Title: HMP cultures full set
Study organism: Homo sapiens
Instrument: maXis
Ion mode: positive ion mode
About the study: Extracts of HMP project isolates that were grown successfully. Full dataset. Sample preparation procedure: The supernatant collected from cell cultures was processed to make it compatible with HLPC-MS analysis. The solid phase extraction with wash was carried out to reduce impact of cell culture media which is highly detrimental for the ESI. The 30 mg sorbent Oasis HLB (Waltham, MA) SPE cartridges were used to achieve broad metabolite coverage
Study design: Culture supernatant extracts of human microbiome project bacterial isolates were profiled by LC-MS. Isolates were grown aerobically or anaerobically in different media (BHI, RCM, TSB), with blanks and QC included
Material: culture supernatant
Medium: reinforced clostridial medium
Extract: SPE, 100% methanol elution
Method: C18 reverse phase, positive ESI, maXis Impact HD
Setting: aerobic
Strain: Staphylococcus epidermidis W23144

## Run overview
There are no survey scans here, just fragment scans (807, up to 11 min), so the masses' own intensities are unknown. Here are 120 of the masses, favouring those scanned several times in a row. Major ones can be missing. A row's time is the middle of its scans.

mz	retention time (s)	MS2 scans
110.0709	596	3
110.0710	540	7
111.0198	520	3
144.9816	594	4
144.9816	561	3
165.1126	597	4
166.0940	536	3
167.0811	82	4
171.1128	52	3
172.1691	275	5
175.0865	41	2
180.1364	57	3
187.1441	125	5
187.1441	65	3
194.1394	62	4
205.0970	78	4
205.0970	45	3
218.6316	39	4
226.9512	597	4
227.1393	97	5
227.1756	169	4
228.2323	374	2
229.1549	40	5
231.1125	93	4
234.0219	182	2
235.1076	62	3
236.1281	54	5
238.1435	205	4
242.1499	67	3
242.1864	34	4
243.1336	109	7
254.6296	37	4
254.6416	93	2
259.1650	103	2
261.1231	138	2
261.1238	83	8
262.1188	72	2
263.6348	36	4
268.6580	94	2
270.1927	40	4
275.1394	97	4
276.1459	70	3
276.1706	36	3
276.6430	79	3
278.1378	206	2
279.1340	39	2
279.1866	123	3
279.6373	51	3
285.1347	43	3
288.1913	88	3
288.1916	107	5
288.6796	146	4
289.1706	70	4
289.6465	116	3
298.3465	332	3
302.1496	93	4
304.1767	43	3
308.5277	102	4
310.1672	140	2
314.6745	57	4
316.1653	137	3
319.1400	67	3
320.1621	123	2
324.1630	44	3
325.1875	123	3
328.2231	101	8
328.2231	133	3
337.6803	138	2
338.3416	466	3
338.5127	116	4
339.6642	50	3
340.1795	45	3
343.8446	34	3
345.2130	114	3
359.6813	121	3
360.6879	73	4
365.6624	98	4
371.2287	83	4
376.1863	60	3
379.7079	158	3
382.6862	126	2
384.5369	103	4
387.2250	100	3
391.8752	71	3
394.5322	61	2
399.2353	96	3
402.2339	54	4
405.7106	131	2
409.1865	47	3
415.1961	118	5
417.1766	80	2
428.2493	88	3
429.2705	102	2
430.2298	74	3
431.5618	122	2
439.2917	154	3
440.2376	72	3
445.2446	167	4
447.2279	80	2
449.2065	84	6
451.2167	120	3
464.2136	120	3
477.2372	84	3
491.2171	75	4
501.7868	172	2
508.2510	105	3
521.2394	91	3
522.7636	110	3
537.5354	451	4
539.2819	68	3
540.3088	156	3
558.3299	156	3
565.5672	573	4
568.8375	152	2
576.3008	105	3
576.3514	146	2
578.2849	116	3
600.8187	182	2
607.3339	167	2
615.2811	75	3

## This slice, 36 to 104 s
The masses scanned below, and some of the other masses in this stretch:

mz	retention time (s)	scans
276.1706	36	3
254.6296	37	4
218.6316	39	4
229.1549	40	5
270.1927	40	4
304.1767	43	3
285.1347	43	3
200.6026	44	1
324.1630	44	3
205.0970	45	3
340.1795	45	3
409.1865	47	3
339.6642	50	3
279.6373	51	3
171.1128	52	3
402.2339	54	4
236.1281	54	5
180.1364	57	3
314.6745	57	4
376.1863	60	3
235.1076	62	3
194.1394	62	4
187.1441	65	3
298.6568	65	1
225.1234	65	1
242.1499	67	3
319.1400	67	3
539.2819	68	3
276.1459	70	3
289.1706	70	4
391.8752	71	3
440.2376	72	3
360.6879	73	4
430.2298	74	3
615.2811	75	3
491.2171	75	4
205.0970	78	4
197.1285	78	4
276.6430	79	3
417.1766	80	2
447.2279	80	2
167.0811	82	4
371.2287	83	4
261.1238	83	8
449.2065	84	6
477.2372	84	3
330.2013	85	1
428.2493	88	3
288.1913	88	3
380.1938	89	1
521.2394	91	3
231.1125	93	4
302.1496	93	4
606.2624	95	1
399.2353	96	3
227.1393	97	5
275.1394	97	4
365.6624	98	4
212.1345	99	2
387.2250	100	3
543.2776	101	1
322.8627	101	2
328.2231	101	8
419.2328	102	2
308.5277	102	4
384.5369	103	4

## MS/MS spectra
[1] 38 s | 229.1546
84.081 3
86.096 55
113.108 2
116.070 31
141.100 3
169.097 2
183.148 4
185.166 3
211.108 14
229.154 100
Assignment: C11H21N2O3+; most likely C11H20N2O3 as [M+H]+. No structure assigned. Class: Carboxylic acids and derivatives.
Structure candidates for C11H20N2O3 [M+H]+, most likely first:
  H-Ile-Pro-OH, CCC(C)C(N)C(=O)N1CCCC1C(=O)O, p=0.17
  Leucylproline, CC(C)CC(N)C(=O)N1CCCC1C(=O)O, p=0.14
  something else, p=0.69
Fragment ions:
  229.154: C11H21N2O3+ precursor
  183.148: C10H19N2O+ (loss of CH2O2)
  169.097: C8H13N2O2+ (loss of C3H8O)
  116.070: C5H10NO2+
  113.108: C6H13N2+
  86.096: C5H12N+
  84.081: C5H10N+

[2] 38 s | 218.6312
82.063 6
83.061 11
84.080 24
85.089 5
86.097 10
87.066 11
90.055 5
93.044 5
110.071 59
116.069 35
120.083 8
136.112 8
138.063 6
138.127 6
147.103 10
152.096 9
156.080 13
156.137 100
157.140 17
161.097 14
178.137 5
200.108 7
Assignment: No confident match or formula.

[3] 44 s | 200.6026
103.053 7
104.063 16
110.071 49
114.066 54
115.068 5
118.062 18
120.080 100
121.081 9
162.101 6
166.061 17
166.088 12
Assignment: Not annotated.

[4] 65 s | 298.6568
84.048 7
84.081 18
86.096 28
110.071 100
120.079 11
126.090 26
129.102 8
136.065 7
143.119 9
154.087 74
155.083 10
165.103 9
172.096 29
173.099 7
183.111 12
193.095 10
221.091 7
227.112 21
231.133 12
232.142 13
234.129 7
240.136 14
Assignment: Low-mass fragments fit 86.096 C5H12N+, 84.081 C5H10N+. Possible markers: 86.096 (leucine or isoleucine immonium), 84.081 (lysine or pipecolate immonium).

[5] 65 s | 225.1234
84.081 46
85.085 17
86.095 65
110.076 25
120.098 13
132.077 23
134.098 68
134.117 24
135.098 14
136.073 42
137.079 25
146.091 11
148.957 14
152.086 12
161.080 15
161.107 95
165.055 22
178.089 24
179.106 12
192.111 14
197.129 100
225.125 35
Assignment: Ion formula probably C11H17N2O3+.

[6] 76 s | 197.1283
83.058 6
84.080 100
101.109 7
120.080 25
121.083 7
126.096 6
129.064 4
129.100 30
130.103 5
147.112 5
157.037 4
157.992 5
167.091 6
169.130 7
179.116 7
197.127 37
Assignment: Ion formula C10H17N2O2+; adduct and structure open. May be an in-source fragment.
Fragment ions:
  197.127: C10H17N2O2+ precursor
  179.116: C10H15N2O+ (loss of H2O)
  147.112: C6H15N2O2+ (loss of C4H2)
  84.080: C5H10N+

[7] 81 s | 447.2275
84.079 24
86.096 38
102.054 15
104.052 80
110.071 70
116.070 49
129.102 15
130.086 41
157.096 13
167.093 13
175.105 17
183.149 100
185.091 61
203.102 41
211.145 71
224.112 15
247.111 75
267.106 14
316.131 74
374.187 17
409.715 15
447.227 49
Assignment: C19H35N4O6S+; most likely C19H34N4O6S as [M+H]+. No structure assigned.
Fragment ions:
  447.227: C19H35N4O6S+ precursor
  374.187: C17H30N2O5S+•
  316.131: C13H22N3O4S+
  267.106: C14H19O3S+
  247.111: C10H19N2O3S+
  224.112: C8H18NO6+
  211.145: C11H19N2O2+
  203.102: C8H15N2O4+
  185.091: C8H13N2O3+
  183.149: C10H19N2O+
  167.093: C7H11N4O+
  157.096: C7H13N2O2+
  130.086: C6H12NO2+
  116.070: C5H10NO2+
  110.071: C5H8N3+
  104.052: C4H10NS+
  102.054: C4H8NO2+
  86.096: C5H12N+
  84.079: C5H10N+

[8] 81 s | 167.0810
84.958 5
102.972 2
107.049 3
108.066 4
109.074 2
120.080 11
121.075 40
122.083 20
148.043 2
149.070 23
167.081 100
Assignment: C8H11N2O2+; most likely C8H10N2O2 as [M+H]+. No structure assigned.
Fragment ions:
  167.081: C8H11N2O2+ precursor
  149.070: C8H9N2O+ (loss of H2O)
  122.083: C7H10N2+•
  121.075: C7H9N2+ (loss of CH2O2)
  107.049: C7H7O+ (loss of CH4N2O)

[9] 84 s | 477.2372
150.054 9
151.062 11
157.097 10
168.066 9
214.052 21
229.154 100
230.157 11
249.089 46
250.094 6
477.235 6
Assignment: C20H37N4O7S+; most likely C20H36N4O7S as [M+H]+. No structure assigned. Class: Polypeptides.
Structure candidates for C20H36N4O7S [M+H]+, most likely first:
  CCC(C)C(NC(=O)C1CCCN1C(=O)C(CCS(C)=O)NC(=O)C(N)C(C)O)C(=O)O (in silico), p=0.08
  CC(C)CC(NC(=O)C1CCCN1C(=O)C(CCS(C)=O)NC(=O)C(N)C(C)O)C(=O)O (in silico), p=0.03
  something else, p=0.89
Fragment ions:
  477.235: C20H37N4O7S+ precursor
  229.154: C11H21N2O3+
  214.052: C9H12NO3S+
  168.066: C8H10NO3+
  157.097: C7H13N2O2+
  151.062: C8H9NO2+•
  150.054: C8H8NO2+

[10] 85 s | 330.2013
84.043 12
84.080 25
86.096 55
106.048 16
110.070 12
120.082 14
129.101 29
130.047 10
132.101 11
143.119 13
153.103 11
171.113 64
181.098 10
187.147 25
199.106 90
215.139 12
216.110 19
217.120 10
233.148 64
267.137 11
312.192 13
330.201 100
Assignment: C15H28N3O5+; most likely C15H27N3O5 as [M+H]+. No structure assigned.
Fragment ions:
  330.201: C15H28N3O5+ precursor
  312.192: C15H26N3O4+ (loss of H2O)
  233.148: C10H21N2O4+ (loss of C5H7NO)
  215.139: C10H19N2O3+
  199.106: C9H15N2O3+
  187.147: C14H19+
  171.113: C8H15N2O2+
  132.101: C6H14NO2+
  110.070: C5H8N3+
  86.096: C5H12N+
  84.080: C5H10N+
  84.043: C4H6NO+

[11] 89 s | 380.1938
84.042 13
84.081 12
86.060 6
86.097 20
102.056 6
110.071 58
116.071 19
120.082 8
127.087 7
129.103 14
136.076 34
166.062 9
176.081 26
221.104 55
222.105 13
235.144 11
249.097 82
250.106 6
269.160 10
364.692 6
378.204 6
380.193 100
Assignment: C17H26N5O5+; most likely C17H25N5O5 as [M+H]+. No structure assigned. Class: Polypeptides.
Fragment ions:
  380.193: C17H26N5O5+ precursor
  269.160: C12H21N4O3+
  250.106: C13H16NO4+
  249.097: C11H13N4O3+
  235.144: C13H19N2O2+
  176.081: C9H10N3O+
  166.062: C9H10O3+•
  136.076: C8H10NO+
  127.087: C6H11N2O+
  116.071: C5H10NO2+
  110.071: C5H8N3+
  86.097: C5H12N+
  86.060: C4H8NO+
  84.081: C5H10N+

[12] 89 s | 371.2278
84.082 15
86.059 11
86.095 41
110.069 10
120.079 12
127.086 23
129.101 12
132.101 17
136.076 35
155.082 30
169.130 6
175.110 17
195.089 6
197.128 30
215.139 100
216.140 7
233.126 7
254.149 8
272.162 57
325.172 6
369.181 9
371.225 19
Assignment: Ion formula C17H31N4O5+; adduct and structure open. A better scan would help confirm this.
Structure candidates, most likely first:
  Glu-Lys-Leu, CC(C)CC(NC(=O)C(CCCCN)NC(=O)C(N)CCC(=O)O)C(=O)O as [M+H-H2O]+, p=0.05
  CC(C)CC(NC(=O)C(CCCCN)NC(=O)C1CCC(=O)N1)C(=O)O as [M+H]+ (in silico), p=0.04
  Glu-Lys-Ile, CCC(C)C(NC(=O)C(CCCCN)NC(=O)C(N)CCC(=O)O)C(=O)O as [M+H-H2O]+, p=0.04
  something else, p=0.87
Fragment ions:
  371.225: C17H31N4O5+ precursor
  325.172: C16H25N2O5+ (loss of CH6N2)
  254.149: C12H20N3O3+
  215.139: C10H19N2O3+
  197.128: C10H17N2O2+
  195.089: C13H11N2+
  175.110: C12H15O+
  155.082: C7H11N2O2+
  136.076: C8H10NO+
  132.101: C6H14NO2+
  127.086: C6H11N2O+
  86.095: C5H12N+
  86.059: C4H8NO+

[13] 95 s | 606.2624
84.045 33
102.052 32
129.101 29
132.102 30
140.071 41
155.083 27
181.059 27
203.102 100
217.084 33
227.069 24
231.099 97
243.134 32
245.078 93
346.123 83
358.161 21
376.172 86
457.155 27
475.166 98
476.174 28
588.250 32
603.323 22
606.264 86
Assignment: C24H40N5O13+; most likely C24H39N5O13 as [M+H]+. No structure assigned.
Structure candidates for C24H39N5O13 [M+H]+, most likely first:
  CCC(C)C(NC(=O)C(CCC(=O)O)NC(=O)C(CC(=O)O)NC(=O)C(CCC(=O)O)NC(=O)C(N)C(C)O)C(=O)O (in silico), p=0.06
  CC(C)CC(NC(=O)C(CCC(=O)O)NC(=O)C(CC(=O)O)NC(=O)C(CCC(=O)O)NC(=O)C(N)C(C)O)C(=O)O (in silico), p=0.04
  something else, p=0.90
Fragment ions:
  606.264: C24H40N5O13+ precursor
  588.250: C24H38N5O12+ (loss of H2O)
  358.161: C15H24N3O7+
  346.123: C13H20N3O8+
  243.134: C11H19N2O4+
  231.099: C12H13N3O2+•
  227.069: C14H11O3+
  203.102: C8H15N2O4+
  181.059: C8H9N2O3+
  140.071: C7H10NO2+
  132.102: C6H14NO2+
  84.045: C4H6NO+

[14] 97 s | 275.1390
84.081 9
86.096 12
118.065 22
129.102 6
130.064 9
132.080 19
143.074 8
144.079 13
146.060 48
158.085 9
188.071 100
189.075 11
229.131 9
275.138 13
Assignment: C15H19N2O3+; most likely C15H18N2O3 as [M+H]+. No structure assigned. Class: Indoles and derivatives.
Structure candidates for C15H18N2O3 [M+H]+, most likely first:
  CC(=O)C(C)NC(Cc1c[nH]c2ccccc12)C(=O)O (in silico), p=0.09
  3-(1H-indol-3-yl)-2-(2-methylpropanamido)propanoic acid, CC(C)C(=O)NC(Cc1c[nH]c2ccccc12)C(=O)O, p=0.08
  something else, p=0.83
Fragment ions:
  275.138: C15H19N2O3+ precursor
  229.131: C14H17N2O+ (loss of CH2O2)
  188.071: C11H10NO2+ (loss of C4H9NO)
  146.060: C9H8NO+
  132.080: C9H10N+
  130.064: C9H8N+
  118.065: C8H8N+
  86.096: C5H12N+
  84.081: C5H10N+

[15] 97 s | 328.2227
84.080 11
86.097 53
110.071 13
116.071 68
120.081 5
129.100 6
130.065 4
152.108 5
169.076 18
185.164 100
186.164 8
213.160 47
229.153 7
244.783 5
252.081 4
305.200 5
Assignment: C16H30N3O4+; most likely C16H29N3O4 as [M+H]+. No structure assigned.
Structure candidates for C16H29N3O4 [M+H]+, most likely first:
  Val-Leu-Pro, CC(C)CC(NC(=O)C(N)C(C)C)C(=O)N1CCCC1C(=O)O, p=0.04
  Leu-Val-Pro, CC(C)CC(N)C(=O)NC(C(=O)N1CCCC1C(=O)O)C(C)C, p=0.04
  Val-Ile-Pro, CCC(C)C(NC(=O)C(N)C(C)C)C(=O)N1CCCC1C(=O)O, p=0.03
  Ile-Val-Pro, CCC(C)C(N)C(=O)NC(C(=O)N1CCCC1C(=O)O)C(C)C, p=0.03
  something else, p=0.86
Fragment ions:
  229.153: C11H21N2O3+ (loss of C5H9NO)
  213.160: C11H21N2O2+
  185.164: C10H21N2O+
  169.076: C11H9N2+
  130.065: C9H8N+
  116.071: C5H10NO2+
  110.071: C5H8N3+
  86.097: C5H12N+
  84.080: C5H10N+

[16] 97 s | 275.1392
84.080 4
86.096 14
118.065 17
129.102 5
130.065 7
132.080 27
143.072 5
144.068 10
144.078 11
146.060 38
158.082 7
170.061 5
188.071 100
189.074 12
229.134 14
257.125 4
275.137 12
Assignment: Tentatively 3-(1H-indol-3-yl)-2-(2-methylpropanamido)propanoic acid, CC(C)C(=O)NC(Cc1c[nH]c2ccccc12)C(=O)O or a related isomer (C15H18N2O3, [M+H]+).
Fragment ions:
  275.137: C15H19N2O3+ precursor
  229.134: C14H17N2O+ (loss of CH2O2)
  188.071: C11H10NO2+ (loss of C4H9NO)
  146.060: C9H8NO+
  132.080: C9H10N+
  130.065: C9H8N+
  118.065: C8H8N+
  86.096: C5H12N+
  84.080: C5H10N+

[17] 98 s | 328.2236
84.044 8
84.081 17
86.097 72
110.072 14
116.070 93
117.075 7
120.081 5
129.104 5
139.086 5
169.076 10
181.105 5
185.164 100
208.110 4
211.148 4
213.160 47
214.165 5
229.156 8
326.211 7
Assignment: C16H30N3O4+; most likely C16H29N3O4 as [M+H]+. No structure assigned. Class: Carboxylic acids and derivatives.
Structure candidates for C16H29N3O4 [M+H]+, most likely first:
  Ile-Val-Pro, CCC(C)C(N)C(=O)NC(C(=O)N1CCCC1C(=O)O)C(C)C, p=0.10
  Val-Ile-Pro, CCC(C)C(NC(=O)C(N)C(C)C)C(=O)N1CCCC1C(=O)O, p=0.08
  Leu-Val-Pro, CC(C)CC(N)C(=O)NC(C(=O)N1CCCC1C(=O)O)C(C)C, p=0.06
  Val-Leu-Pro, CC(C)CC(NC(=O)C(N)C(C)C)C(=O)N1CCCC1C(=O)O, p=0.04
  something else, p=0.72
Fragment ions:
  213.160: C11H21N2O2+
  185.164: C10H21N2O+
  169.076: C11H9N2+
  139.086: C7H11N2O+
  116.070: C5H10NO2+
  86.097: C5H12N+
  84.081: C5H10N+
  84.044: C4H6NO+

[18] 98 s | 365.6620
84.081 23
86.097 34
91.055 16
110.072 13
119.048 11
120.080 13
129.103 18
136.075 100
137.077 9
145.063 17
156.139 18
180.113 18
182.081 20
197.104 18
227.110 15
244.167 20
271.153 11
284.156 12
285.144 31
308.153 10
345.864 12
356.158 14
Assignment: Low-mass fragments fit 156.139 C9H18NO+, 91.055 C7H7+, 86.097 C5H12N+, 84.081 C5H10N+. Possible markers: 91.055 (benzyl or tropylium), 86.097 (leucine or isoleucine immonium), 84.081 (lysine or pipecolate immonium).

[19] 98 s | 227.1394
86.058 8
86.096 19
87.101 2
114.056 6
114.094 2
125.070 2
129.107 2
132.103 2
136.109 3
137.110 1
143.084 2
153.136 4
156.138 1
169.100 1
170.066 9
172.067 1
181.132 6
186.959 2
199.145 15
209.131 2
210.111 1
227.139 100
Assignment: C11H19N2O3+; most likely C11H18N2O3 as [M+H]+. No structure assigned. Class: Carboxylic acids and derivatives. A better scan would help confirm this.
Structure candidates for C11H18N2O3 [M+H]+, most likely first:
  cyclo(L-Leu-L-4-Hyp), CC(C)CC1NC(=O)C2CC(O)CN2C1=O, p=0.15
  CC(C)CC1NC(=O)C2C(O)CCN2C1=O, p=0.08
  CCC(C)C1NC(=O)C2C(O)CCN2C1=O, p=0.07
  CCC(C)C1NC(=O)C2CC(O)CN2C1=O, p=0.06
  something else, p=0.64
Fragment ions:
  227.139: C11H19N2O3+ precursor
  210.111: C11H16NO3+ (loss of NH3)
  199.145: C10H19N2O2+ (loss of CO)
  181.132: C10H17N2O+ (loss of CH2O2)
  156.138: C9H18NO+ (loss of C2HNO2)
  125.070: C6H9N2O+
  114.056: C5H8NO2+
  86.096: C5H12N+

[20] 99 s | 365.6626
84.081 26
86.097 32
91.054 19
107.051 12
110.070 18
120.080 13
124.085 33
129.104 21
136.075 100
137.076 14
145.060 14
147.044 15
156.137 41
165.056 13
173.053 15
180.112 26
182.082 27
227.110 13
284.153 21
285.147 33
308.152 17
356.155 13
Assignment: Low-mass fragments fit 145.060 C5H9N2O3+, 91.054 C7H7+, 86.097 C5H12N+, 84.081 C5H10N+. Possible markers: 91.054 (benzyl or tropylium), 86.097 (leucine or isoleucine immonium), 84.081 (lysine or pipecolate immonium).

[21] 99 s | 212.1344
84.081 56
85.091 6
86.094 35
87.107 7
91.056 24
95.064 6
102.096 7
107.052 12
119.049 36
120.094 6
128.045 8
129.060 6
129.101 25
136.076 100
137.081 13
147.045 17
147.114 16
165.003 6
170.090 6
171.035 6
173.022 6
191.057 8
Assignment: No confident match or formula.

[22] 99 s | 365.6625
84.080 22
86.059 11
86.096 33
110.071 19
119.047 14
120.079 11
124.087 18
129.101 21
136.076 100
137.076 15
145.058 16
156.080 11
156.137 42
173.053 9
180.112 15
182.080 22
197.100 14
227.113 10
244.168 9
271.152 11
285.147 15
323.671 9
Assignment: Low-mass fragments fit 156.080 C11H10N+, 136.076 C8H10NO+, 86.096 C5H12N+, 86.059 C4H8NO+, 84.080 C5H10N+. Possible markers: 136.076 (tyrosine immonium), 86.096 (leucine or isoleucine immonium), 84.080 (lysine or pipecolate immonium).

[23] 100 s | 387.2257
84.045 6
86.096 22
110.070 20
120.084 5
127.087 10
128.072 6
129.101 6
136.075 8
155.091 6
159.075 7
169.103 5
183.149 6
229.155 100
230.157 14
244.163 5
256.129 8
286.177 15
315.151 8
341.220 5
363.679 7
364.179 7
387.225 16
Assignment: C17H31N4O6+; most likely C17H30N4O6 as [M+H]+. No structure assigned. Class: Polypeptides. A better scan would help confirm this.
Structure candidates for C17H30N4O6 [M+H]+, most likely first:
  CCC(C)C(NC(=O)C1CCCN1C(=O)CNC(=O)C(N)C(C)O)C(=O)O (in silico), p=0.08
  CC(C)CC(NC(=O)C1CCCN1C(=O)CNC(=O)C(N)C(C)O)C(=O)O (in silico), p=0.03
  something else, p=0.89
Fragment ions:
  387.225: C17H31N4O6+ precursor
  256.129: C11H18N3O4+
  229.155: C11H21N2O3+
  183.149: C10H19N2O+
  159.075: C6H11N2O3+
  155.091: C6H11N4O+
  136.075: C8H10NO+
  127.087: C6H11N2O+
  110.070: C5H8N3+
  86.096: C5H12N+
  84.045: C4H6NO+

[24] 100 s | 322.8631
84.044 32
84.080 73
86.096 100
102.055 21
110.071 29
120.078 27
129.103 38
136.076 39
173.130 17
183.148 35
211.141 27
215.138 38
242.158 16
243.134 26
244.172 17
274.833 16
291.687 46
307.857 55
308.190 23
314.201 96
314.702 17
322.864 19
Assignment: Low-mass fragments fit 102.055 C4H8NO2+, 86.096 C5H12N+, 84.080 C5H10N+, 84.044 C4H6NO+. Possible markers: 86.096 (leucine or isoleucine immonium), 84.080 (lysine or pipecolate immonium), 84.044 (glutamate or glutamine fragment).

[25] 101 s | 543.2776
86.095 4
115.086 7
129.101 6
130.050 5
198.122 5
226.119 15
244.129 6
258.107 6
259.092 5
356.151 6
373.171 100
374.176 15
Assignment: C23H39N6O9+; most likely C23H38N6O9 as [M+H]+. No structure assigned.
Structure candidates for C23H38N6O9 [M+H]+, most likely first:
  CCC(C)C(NC(=O)CN)C(=O)N1CCCC1C(=O)NC(CCC(N)=O)C(=O)NC(CCC(=O)O)C(=O)O (in silico), p=0.12
  CC(C)CC(NC(=O)CN)C(=O)N1CCCC1C(=O)NC(CCC(N)=O)C(=O)NC(CCC(=O)O)C(=O)O (in silico), p=0.09
  something else, p=0.79
Fragment ions:
  373.171: C15H25N4O7+
  258.107: C10H16N3O5+
  244.129: C10H18N3O4+
  226.119: C10H16N3O3+
  130.050: C5H8NO3+
  115.086: C5H11N2O+
  86.095: C5H12N+

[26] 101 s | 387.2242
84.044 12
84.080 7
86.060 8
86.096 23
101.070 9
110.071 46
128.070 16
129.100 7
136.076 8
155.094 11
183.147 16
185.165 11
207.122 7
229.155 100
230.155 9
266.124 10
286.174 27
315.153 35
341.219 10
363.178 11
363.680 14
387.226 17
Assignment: C17H31N4O6+; most likely C17H30N4O6 as [M+H]+. No structure assigned. Class: Polypeptides.
Structure candidates for C17H30N4O6 [M+H]+, most likely first:
  CCC(C)C(NC(=O)C1CCCN1C(=O)CNC(=O)C(N)C(C)O)C(=O)O (in silico), p=0.08
  CC(C)CC(NC(=O)C1CCCN1C(=O)CNC(=O)C(N)C(C)O)C(=O)O (in silico), p=0.04
  something else, p=0.88
Fragment ions:
  387.226: C17H31N4O6+ precursor
  341.219: C16H29N4O4+ (loss of CH2O2)
  315.153: C14H23N2O6+ (loss of C3H8N2)
  286.174: C13H24N3O4+
  266.124: C13H18N2O4+•
  229.155: C11H21N2O3+
  185.165: C10H21N2O+
  136.076: C8H10NO+
  128.070: C6H10NO2+
  110.071: C5H8N3+
  101.070: C4H9N2O+
  86.096: C5H12N+
  86.060: C4H8NO+
  84.080: C5H10N+
  84.044: C4H6NO+

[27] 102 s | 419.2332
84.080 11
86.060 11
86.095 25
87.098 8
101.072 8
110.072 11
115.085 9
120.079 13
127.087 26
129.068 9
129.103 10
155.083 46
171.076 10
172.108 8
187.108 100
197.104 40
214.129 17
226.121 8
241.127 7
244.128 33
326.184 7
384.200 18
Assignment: Low-mass fragments fit 115.085 C5H11N2O+, 101.072 C4H9N2O+, 86.095 C5H12N+, 86.060 C4H8NO+, 84.080 C5H10N+. Possible markers: 86.095 (leucine or isoleucine immonium).

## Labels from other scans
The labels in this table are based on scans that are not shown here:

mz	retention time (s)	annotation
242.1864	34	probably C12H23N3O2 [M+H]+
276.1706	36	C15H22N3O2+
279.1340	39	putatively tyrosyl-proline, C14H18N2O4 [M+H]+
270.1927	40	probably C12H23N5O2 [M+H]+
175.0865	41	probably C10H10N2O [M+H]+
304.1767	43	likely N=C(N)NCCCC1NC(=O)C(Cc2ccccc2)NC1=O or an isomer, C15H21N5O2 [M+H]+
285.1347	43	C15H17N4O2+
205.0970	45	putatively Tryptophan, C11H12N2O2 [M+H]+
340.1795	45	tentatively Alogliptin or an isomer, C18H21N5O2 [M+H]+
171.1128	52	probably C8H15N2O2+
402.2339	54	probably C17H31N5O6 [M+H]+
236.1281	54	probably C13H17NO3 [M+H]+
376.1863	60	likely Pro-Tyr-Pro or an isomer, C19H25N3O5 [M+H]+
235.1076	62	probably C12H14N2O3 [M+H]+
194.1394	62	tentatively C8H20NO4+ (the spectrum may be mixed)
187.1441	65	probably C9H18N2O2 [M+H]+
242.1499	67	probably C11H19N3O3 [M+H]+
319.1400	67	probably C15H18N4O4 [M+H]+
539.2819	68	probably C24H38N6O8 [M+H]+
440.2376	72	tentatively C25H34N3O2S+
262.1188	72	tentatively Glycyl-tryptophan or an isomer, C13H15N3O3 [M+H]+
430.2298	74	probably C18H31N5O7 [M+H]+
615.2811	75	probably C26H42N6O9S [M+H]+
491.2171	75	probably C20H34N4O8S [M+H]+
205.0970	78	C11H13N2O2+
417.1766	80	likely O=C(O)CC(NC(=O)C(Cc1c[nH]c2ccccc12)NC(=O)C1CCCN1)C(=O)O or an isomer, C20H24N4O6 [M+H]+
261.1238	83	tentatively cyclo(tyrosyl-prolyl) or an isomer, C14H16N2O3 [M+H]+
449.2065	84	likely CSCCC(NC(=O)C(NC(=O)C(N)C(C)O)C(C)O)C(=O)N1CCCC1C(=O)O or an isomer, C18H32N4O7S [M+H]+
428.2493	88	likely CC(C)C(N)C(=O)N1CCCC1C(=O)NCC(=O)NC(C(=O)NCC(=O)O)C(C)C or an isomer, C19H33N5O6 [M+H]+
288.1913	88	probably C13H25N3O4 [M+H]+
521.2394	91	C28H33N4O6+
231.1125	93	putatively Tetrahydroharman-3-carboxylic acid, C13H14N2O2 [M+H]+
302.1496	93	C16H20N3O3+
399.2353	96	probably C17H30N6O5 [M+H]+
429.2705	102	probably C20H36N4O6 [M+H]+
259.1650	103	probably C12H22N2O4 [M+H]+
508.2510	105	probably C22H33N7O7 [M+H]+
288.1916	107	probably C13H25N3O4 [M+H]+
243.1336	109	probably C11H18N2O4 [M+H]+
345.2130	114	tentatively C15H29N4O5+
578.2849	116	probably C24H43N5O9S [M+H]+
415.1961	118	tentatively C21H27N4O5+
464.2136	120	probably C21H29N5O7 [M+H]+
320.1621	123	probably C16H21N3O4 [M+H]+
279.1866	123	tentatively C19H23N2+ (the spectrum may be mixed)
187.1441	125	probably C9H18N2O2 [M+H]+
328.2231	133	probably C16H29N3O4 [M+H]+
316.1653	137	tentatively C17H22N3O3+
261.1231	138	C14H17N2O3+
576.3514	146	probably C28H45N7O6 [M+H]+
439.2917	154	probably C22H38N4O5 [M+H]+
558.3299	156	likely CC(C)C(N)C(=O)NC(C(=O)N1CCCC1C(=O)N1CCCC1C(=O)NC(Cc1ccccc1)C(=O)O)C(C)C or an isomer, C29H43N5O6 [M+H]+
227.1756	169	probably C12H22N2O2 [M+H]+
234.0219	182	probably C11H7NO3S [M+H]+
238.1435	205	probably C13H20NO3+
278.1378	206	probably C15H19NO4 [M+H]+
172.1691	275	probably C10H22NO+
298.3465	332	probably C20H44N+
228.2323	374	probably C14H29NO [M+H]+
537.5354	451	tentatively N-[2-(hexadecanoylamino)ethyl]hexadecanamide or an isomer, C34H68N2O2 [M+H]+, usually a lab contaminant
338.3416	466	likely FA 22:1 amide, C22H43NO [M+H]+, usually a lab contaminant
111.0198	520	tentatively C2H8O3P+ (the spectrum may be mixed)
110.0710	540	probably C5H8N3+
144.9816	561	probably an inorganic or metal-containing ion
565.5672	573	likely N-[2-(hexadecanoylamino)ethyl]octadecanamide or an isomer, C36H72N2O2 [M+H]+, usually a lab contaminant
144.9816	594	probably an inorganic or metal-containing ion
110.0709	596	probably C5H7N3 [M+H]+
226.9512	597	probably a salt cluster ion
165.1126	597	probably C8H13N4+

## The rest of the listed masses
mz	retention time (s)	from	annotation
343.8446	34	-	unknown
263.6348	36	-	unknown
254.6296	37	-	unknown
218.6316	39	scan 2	unknown
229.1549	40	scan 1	probably C11H20N2O3 [M+H]+
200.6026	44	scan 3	unknown
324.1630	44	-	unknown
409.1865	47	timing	probably [2M+H]+ of the molecule that gives 205.0970 (putatively Tryptophan)
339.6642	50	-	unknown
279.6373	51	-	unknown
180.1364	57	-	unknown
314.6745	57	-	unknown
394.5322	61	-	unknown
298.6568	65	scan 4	unknown
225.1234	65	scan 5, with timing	probably [M+H-NH3]+ of the molecule that gives 242.1499 (C11H19N3O3)
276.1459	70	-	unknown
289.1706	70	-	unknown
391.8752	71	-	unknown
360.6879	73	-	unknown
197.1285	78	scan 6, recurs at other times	C10H17N2O2+ (perhaps background, or a peak's tail)
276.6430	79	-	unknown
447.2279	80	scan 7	probably C19H34N4O6S [M+H]+
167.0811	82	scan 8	probably C8H10N2O2 [M+H]+
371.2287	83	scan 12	probably C17H31N4O5+
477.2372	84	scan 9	probably C20H36N4O7S [M+H]+
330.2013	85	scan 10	probably C15H27N3O5 [M+H]+
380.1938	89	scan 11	probably C17H25N5O5 [M+H]+
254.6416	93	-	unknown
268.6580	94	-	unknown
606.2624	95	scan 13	probably C24H39N5O13 [M+H]+
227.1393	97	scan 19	probably C11H18N2O3 [M+H]+
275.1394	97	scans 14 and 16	tentatively 3-(1H-indol-3-yl)-2-(2-methylpropanamido)propanoic acid or an isomer, C15H18N2O3 [M+H]+
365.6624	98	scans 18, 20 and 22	unknown
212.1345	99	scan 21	unknown
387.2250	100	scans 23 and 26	probably C17H30N4O6 [M+H]+
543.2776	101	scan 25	probably C23H38N6O9 [M+H]+
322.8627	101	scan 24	unknown
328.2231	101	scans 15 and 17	probably C16H29N3O4 [M+H]+
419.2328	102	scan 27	unknown
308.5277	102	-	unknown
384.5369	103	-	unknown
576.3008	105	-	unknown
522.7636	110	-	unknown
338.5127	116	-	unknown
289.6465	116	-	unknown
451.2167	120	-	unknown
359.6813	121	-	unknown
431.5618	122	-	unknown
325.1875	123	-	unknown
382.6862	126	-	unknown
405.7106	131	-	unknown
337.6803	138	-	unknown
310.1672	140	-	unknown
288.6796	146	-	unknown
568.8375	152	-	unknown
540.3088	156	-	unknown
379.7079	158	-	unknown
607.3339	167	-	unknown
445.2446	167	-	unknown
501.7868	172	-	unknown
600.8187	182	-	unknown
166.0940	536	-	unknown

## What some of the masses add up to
- At 45 s, 2 masses probably come from one molecule, putatively Tryptophan (C11H12N2O2): 205.0970 [M+H]+ and 409.1865 [2M+H]+.
- At 67 s, 2 masses probably come from one molecule, C11H19N3O3: 242.1499 [M+H]+ and 225.1234 [M+H-NH3]+.